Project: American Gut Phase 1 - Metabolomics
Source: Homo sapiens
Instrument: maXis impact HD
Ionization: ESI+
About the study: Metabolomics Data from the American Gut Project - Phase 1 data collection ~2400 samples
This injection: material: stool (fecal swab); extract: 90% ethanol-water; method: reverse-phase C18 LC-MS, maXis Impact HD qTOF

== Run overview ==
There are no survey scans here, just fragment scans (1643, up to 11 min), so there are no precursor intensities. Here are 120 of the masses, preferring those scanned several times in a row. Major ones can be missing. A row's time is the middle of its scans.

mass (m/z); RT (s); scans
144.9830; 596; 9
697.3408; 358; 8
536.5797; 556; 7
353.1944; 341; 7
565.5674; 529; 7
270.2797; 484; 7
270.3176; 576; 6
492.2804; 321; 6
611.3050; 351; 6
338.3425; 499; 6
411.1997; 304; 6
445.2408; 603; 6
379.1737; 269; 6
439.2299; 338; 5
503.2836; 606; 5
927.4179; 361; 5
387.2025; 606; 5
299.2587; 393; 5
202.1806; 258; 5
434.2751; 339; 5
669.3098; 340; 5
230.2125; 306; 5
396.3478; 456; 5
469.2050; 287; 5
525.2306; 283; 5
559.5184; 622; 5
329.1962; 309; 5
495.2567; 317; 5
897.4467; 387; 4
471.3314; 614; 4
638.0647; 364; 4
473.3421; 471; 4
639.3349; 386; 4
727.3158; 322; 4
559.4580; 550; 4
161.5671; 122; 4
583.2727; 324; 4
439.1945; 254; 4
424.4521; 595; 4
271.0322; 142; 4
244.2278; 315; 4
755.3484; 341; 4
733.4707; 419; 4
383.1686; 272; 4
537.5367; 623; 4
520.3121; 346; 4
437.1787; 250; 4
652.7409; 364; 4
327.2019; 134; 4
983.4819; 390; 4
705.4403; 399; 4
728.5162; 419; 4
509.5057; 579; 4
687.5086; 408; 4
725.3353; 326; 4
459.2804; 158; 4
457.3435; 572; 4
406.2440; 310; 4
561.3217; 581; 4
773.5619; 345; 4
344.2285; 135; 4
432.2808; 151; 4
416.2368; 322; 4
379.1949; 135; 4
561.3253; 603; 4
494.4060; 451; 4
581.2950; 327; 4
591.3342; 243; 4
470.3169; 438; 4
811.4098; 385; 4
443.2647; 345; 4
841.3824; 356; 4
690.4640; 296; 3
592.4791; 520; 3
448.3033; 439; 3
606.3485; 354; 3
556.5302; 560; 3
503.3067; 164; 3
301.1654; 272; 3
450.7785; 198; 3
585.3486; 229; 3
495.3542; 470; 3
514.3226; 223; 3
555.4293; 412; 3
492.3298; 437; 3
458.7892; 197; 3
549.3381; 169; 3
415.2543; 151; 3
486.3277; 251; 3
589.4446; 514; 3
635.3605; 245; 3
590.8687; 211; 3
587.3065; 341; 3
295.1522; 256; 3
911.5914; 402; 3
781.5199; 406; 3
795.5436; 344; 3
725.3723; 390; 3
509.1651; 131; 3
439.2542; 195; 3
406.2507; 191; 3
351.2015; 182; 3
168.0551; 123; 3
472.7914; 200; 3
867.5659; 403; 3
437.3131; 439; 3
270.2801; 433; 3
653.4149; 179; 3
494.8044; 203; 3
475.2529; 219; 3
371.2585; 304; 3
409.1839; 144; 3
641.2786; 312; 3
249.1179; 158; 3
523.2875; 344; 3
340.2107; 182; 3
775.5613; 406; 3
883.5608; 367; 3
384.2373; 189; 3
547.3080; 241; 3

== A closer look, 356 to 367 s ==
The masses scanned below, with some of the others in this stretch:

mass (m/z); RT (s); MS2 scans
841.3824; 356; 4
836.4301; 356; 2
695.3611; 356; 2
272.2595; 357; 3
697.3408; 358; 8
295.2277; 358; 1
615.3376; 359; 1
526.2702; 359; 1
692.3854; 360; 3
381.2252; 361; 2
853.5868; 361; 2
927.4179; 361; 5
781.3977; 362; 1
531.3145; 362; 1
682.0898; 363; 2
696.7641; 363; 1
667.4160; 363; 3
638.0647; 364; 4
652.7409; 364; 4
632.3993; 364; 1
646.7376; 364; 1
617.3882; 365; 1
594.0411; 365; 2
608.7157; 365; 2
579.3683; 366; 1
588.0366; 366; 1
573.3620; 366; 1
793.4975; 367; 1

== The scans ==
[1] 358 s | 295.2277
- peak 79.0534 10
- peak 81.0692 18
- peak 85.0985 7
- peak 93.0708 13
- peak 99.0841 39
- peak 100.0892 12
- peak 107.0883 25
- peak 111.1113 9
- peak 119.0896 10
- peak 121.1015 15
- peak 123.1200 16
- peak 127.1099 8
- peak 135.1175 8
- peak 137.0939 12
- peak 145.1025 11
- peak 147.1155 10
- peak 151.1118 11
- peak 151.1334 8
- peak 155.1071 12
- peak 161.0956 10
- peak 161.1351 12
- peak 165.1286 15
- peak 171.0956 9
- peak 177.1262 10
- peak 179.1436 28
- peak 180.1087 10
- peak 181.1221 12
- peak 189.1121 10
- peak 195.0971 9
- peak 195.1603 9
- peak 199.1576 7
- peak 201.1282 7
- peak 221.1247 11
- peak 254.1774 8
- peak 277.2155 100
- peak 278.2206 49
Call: The ion is C18H31O3+.

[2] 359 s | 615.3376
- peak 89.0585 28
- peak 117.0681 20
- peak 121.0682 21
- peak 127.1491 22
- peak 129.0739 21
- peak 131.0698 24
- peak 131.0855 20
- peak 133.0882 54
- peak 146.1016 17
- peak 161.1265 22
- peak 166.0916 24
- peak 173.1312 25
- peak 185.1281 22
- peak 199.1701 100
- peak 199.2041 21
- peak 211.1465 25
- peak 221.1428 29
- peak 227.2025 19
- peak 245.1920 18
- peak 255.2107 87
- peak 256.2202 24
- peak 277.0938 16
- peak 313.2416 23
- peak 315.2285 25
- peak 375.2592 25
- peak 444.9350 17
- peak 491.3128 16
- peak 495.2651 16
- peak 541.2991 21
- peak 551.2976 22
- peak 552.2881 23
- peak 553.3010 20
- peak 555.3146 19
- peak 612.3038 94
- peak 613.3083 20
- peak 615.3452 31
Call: Neutral losses: C2H4O2 to 555.3146. Fragments with one fitting formula: 131.0855 C10H11+.

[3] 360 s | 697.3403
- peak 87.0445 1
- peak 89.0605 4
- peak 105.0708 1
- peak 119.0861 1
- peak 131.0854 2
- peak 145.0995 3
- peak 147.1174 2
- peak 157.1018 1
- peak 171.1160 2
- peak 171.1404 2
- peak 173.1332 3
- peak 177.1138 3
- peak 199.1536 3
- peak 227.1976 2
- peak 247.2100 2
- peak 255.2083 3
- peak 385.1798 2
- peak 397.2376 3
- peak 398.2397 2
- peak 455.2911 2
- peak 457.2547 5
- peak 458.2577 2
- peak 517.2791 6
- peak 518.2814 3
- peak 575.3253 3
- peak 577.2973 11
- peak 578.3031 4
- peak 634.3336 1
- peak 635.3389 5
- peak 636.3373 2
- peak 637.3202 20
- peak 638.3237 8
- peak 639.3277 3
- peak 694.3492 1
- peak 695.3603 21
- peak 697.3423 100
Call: Best ion formula, uncertain: C33H54NaO14+. This scan alone may not settle the call. (p = 0.76).
Assigned peaks: 697.3423: precursor; 636.3373: C30H52O14+•; 635.3389: C32H52NaO11+ (CH2O3 lost); 575.3253: C25H51O14+; 518.2814: C27H43NaO8+•; 517.2791: C27H42NaO8+; 457.2547: C25H38NaO6+; 398.2397: C23H35NaO4+•; 171.1160: C13H15+; 157.1018: C12H13+; 147.1174: C11H15+; 131.0854: C10H11+; 119.0861: C9H11+; 89.0605: C4H9O2+; 87.0445: C4H7O2+

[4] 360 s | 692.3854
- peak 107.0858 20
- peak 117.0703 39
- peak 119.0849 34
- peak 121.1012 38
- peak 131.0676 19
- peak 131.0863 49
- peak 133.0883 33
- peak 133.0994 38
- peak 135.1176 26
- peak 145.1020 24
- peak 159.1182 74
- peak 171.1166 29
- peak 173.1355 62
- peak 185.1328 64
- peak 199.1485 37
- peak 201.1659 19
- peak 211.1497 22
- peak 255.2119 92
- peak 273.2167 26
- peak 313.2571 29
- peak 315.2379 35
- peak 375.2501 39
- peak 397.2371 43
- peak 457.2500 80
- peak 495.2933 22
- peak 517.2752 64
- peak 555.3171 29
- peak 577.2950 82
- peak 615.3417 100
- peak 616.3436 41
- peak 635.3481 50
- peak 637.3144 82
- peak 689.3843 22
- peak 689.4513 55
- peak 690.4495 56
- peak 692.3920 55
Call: Fragments with one fitting formula: 171.1166 C13H15+, 135.1176 C10H15+, 121.1012 C9H13+, 119.0849 C9H11+, 117.0703 C9H9+, 107.0858 C8H11+.

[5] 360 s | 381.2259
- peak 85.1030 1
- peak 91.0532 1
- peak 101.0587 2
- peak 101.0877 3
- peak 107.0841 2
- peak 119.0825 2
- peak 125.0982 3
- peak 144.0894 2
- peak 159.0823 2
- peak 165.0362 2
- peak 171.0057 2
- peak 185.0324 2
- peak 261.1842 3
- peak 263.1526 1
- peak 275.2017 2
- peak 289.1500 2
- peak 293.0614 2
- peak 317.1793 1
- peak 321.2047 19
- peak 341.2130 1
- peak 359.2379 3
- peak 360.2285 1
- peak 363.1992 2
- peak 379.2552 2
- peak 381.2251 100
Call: Best ion formula, uncertain: C19H34NaO6+. This scan alone may not settle the call. (p = 0.81).
Assigned peaks: 381.2251: precursor; 275.2017: C18H27O2+; 261.1842: C17H25O2+; 101.0587: C5H9O2+; 91.0532: C7H7+

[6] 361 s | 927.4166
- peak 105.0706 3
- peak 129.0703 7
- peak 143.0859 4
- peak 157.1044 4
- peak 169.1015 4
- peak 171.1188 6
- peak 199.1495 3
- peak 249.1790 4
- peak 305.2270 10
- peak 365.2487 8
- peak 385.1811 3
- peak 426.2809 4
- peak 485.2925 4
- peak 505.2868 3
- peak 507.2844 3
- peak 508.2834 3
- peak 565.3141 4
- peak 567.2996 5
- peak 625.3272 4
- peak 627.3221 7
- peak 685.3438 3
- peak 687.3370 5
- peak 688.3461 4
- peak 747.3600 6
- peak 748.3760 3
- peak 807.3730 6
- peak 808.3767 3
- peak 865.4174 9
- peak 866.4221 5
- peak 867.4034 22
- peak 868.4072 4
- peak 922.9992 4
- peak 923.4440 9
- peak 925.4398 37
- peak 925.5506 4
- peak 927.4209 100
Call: Best ion formula, uncertain: C43H68NaO20+. This scan alone may not settle the call. (p = 0.76).
Assigned peaks: 927.4209: precursor; 867.4034: C43H63O18+; 866.4221: C42H67NaO17+•; 865.4174: C42H66NaO17+ (CH2O3 lost); 807.3730: C39H60NaO16+; 625.3272: C25H53O17+; 565.3141: C32H46NaO7+; 485.2925: C22H45O11+; 365.2487: C25H33O2+; 305.2270: C23H29+; 169.1015: C13H13+; 143.0859: C11H11+; 129.0703: C10H9+; 105.0706: C8H9+

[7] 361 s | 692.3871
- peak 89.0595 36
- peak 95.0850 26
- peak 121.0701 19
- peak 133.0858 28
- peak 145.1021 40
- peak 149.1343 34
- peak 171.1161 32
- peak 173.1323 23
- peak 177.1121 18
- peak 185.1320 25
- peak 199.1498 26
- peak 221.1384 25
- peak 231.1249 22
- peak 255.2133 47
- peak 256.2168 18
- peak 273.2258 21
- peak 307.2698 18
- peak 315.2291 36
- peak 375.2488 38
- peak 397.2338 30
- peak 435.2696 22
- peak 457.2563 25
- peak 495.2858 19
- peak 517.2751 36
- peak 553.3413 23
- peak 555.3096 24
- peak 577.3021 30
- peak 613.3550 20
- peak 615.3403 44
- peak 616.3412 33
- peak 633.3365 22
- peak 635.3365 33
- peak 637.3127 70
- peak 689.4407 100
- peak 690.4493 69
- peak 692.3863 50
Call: Best ion formula, uncertain: C33H58NO14+. This scan alone may not settle the call.

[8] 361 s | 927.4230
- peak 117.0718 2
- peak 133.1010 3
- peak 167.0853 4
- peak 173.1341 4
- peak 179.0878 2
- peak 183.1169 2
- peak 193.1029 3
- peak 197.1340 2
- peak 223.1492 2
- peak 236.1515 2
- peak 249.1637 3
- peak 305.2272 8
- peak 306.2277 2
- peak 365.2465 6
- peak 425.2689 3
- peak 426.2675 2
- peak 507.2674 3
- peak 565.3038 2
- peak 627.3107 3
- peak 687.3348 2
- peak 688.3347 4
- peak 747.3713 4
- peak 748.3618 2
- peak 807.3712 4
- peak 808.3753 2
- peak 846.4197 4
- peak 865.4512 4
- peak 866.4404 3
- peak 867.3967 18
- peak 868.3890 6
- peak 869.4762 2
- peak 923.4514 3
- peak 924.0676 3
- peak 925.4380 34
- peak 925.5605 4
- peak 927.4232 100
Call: Best ion formula, uncertain: C43H68NaO20+. This scan alone may not settle the call.

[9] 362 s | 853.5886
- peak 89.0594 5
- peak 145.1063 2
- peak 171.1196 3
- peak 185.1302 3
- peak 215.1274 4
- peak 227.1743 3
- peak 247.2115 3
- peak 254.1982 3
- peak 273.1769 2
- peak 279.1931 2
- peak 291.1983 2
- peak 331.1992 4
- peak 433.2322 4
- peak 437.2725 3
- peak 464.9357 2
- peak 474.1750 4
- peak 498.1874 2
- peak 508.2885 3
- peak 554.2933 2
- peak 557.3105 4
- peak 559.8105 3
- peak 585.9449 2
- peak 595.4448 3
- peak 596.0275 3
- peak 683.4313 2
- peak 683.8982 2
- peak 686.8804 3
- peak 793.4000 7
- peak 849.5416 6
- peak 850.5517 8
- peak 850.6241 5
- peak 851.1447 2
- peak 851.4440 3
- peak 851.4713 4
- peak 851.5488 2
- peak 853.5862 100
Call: Best ion formula, uncertain: C42H86NaO15+. Another ion of the same compound would help confirm this.

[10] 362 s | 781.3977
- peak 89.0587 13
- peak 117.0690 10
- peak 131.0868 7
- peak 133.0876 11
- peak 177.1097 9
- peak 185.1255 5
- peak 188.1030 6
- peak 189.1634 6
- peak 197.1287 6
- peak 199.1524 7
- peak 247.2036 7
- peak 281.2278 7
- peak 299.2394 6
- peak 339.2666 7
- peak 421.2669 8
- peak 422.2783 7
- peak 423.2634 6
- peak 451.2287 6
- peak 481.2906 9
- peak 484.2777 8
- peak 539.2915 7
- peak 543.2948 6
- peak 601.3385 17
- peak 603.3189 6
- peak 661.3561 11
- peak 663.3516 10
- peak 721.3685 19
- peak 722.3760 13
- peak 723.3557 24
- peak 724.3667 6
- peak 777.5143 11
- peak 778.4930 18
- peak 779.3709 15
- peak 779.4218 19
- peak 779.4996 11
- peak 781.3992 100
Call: Fragments with one fitting formula: 117.0690 C9H9+, 89.0587 C4H9O2+. Commonly read as 89.0587 (polyethylene glycol unit), though other structures fit.

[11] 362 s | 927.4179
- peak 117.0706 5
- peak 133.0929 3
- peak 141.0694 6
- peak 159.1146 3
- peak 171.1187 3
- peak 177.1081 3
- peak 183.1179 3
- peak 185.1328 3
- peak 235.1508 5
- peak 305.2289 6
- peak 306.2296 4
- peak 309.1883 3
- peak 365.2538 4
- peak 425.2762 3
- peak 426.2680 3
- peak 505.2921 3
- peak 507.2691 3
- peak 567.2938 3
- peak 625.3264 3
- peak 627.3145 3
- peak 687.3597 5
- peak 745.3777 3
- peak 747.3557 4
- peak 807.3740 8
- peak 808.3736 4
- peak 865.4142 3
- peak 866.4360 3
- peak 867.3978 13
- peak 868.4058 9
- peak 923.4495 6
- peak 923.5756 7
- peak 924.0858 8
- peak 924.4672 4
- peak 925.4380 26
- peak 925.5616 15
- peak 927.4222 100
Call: Best ion formula, uncertain: C43H68NaO20+. This scan alone may not settle the call.

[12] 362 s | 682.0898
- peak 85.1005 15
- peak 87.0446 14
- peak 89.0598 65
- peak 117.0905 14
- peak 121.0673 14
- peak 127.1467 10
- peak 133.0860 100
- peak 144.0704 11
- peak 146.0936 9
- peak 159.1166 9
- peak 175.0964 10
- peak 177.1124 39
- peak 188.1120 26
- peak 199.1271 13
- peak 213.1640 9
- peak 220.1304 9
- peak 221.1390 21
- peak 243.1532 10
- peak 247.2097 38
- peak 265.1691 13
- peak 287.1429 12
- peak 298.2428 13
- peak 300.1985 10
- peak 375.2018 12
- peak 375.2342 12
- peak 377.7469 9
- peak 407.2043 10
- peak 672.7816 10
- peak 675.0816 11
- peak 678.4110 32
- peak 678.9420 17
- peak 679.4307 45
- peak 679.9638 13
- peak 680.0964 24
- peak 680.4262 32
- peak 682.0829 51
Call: Fragments with one fitting formula: 159.1166 C12H15+, 89.0598 C4H9O2+, 87.0446 C4H7O2+, 85.1005 C6H13+. Commonly read as 89.0598 (polyethylene glycol unit), though other structures fit.

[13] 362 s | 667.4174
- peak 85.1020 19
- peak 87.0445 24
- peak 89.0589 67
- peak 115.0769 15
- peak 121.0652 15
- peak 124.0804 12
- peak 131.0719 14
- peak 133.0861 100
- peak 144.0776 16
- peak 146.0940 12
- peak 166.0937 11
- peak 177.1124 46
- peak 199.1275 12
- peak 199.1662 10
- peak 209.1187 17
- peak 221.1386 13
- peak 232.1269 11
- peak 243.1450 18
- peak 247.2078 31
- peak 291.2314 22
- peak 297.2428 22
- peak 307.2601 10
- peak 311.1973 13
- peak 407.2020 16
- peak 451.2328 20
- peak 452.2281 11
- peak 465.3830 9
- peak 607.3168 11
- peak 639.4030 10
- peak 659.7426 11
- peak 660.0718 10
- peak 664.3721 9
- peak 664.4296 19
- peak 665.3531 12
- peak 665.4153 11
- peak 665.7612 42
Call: Fragments with one fitting formula: 121.0652 C8H9O+, 89.0589 C4H9O2+, 87.0445 C4H7O2+, 85.1020 C6H13+. Commonly read as 89.0589 (polyethylene glycol unit), though other structures fit.

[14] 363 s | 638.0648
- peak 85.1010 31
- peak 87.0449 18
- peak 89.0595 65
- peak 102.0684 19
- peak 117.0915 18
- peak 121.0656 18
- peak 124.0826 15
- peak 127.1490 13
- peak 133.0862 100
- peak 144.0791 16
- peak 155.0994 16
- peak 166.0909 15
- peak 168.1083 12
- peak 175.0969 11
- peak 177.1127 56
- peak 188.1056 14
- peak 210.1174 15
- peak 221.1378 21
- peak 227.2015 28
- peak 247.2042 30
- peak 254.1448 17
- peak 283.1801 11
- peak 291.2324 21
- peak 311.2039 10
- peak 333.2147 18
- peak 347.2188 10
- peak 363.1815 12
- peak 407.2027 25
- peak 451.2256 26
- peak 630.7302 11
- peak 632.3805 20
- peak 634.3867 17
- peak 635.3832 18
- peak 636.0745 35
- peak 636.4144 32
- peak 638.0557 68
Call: Fragments with one fitting formula: 117.0915 C6H13O2+, 89.0595 C4H9O2+, 87.0449 C4H7O2+, 85.1010 C6H13+. Commonly read as 89.0595 (polyethylene glycol unit), though other structures fit.

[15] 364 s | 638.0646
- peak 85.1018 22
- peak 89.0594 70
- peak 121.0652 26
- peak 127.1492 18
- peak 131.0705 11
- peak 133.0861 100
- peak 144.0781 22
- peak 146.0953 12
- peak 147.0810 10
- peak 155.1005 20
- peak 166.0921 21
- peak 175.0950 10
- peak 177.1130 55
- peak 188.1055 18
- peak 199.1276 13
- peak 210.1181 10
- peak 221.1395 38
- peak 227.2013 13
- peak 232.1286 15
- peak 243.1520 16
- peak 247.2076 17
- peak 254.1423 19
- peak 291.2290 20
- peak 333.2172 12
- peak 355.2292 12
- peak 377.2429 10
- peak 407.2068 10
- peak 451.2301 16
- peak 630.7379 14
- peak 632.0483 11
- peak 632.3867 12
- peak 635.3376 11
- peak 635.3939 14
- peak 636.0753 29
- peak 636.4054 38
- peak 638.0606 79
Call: Fragments with one fitting formula: 146.0953 C10H12N+, 131.0705 C6H11O3+, 121.0652 C8H9O+, 89.0594 C4H9O2+, 85.1018 C6H13+. Commonly read as 89.0594 (polyethylene glycol unit), though other structures fit.

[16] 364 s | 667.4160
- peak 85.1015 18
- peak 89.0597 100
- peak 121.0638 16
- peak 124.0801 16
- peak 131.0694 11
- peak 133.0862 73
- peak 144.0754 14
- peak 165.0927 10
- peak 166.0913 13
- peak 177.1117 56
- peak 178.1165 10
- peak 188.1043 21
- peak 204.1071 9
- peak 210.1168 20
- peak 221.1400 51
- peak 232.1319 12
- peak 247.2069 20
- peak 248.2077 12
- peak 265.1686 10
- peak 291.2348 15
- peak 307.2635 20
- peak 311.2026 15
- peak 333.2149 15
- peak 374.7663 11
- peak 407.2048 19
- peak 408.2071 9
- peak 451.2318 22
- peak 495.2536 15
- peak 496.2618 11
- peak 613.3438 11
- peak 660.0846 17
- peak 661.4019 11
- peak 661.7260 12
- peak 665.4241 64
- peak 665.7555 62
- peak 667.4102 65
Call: Fragments with one fitting formula: 89.0597 C4H9O2+, 85.1015 C6H13+. Commonly read as 89.0597 (polyethylene glycol unit), though other structures fit.

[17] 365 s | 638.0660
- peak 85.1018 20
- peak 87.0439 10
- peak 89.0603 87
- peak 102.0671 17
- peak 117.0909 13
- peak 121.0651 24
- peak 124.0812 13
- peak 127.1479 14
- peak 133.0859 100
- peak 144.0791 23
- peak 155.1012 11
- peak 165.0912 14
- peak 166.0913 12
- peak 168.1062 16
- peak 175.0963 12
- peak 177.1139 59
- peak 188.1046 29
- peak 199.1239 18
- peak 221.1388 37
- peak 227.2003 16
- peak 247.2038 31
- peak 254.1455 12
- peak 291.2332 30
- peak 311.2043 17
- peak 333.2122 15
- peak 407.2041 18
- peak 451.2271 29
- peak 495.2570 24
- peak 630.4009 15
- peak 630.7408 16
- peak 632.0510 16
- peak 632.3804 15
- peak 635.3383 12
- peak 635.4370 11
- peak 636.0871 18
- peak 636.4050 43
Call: Fragments with one fitting formula: 127.1479 C9H19+, 121.0651 C8H9O+, 89.0603 C4H9O2+, 87.0439 C4H7O2+, 85.1018 C6H13+. Commonly read as 89.0603 (polyethylene glycol unit), though other structures fit.

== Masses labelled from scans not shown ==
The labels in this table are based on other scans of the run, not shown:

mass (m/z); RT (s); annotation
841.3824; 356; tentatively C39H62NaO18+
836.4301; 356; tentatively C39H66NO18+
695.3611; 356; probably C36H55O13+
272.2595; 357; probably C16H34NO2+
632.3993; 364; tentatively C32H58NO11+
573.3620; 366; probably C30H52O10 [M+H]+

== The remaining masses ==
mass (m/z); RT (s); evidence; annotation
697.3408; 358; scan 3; tentatively C33H54NaO14+
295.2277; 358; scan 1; probably C18H31O3+
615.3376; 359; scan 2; unknown
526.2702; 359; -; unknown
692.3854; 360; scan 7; tentatively C33H58NO14+
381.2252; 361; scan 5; tentatively C19H34NaO6+
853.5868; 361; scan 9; tentatively C42H86NaO15+
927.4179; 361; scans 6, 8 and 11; tentatively C43H68NaO20+
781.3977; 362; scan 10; unknown
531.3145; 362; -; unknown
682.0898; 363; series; probably a PEG-type polymer or detergent, in a series with steps of C2H4O
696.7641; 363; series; probably a PEG-type polymer or detergent, in a series with steps of C2H4O
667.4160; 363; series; probably a PEG-type polymer or detergent, in a series with steps of C2H4O
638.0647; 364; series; probably a PEG-type polymer or detergent, in a series with steps of C2H4O
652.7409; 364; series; probably a PEG-type polymer or detergent, in a series with steps of C2H4O
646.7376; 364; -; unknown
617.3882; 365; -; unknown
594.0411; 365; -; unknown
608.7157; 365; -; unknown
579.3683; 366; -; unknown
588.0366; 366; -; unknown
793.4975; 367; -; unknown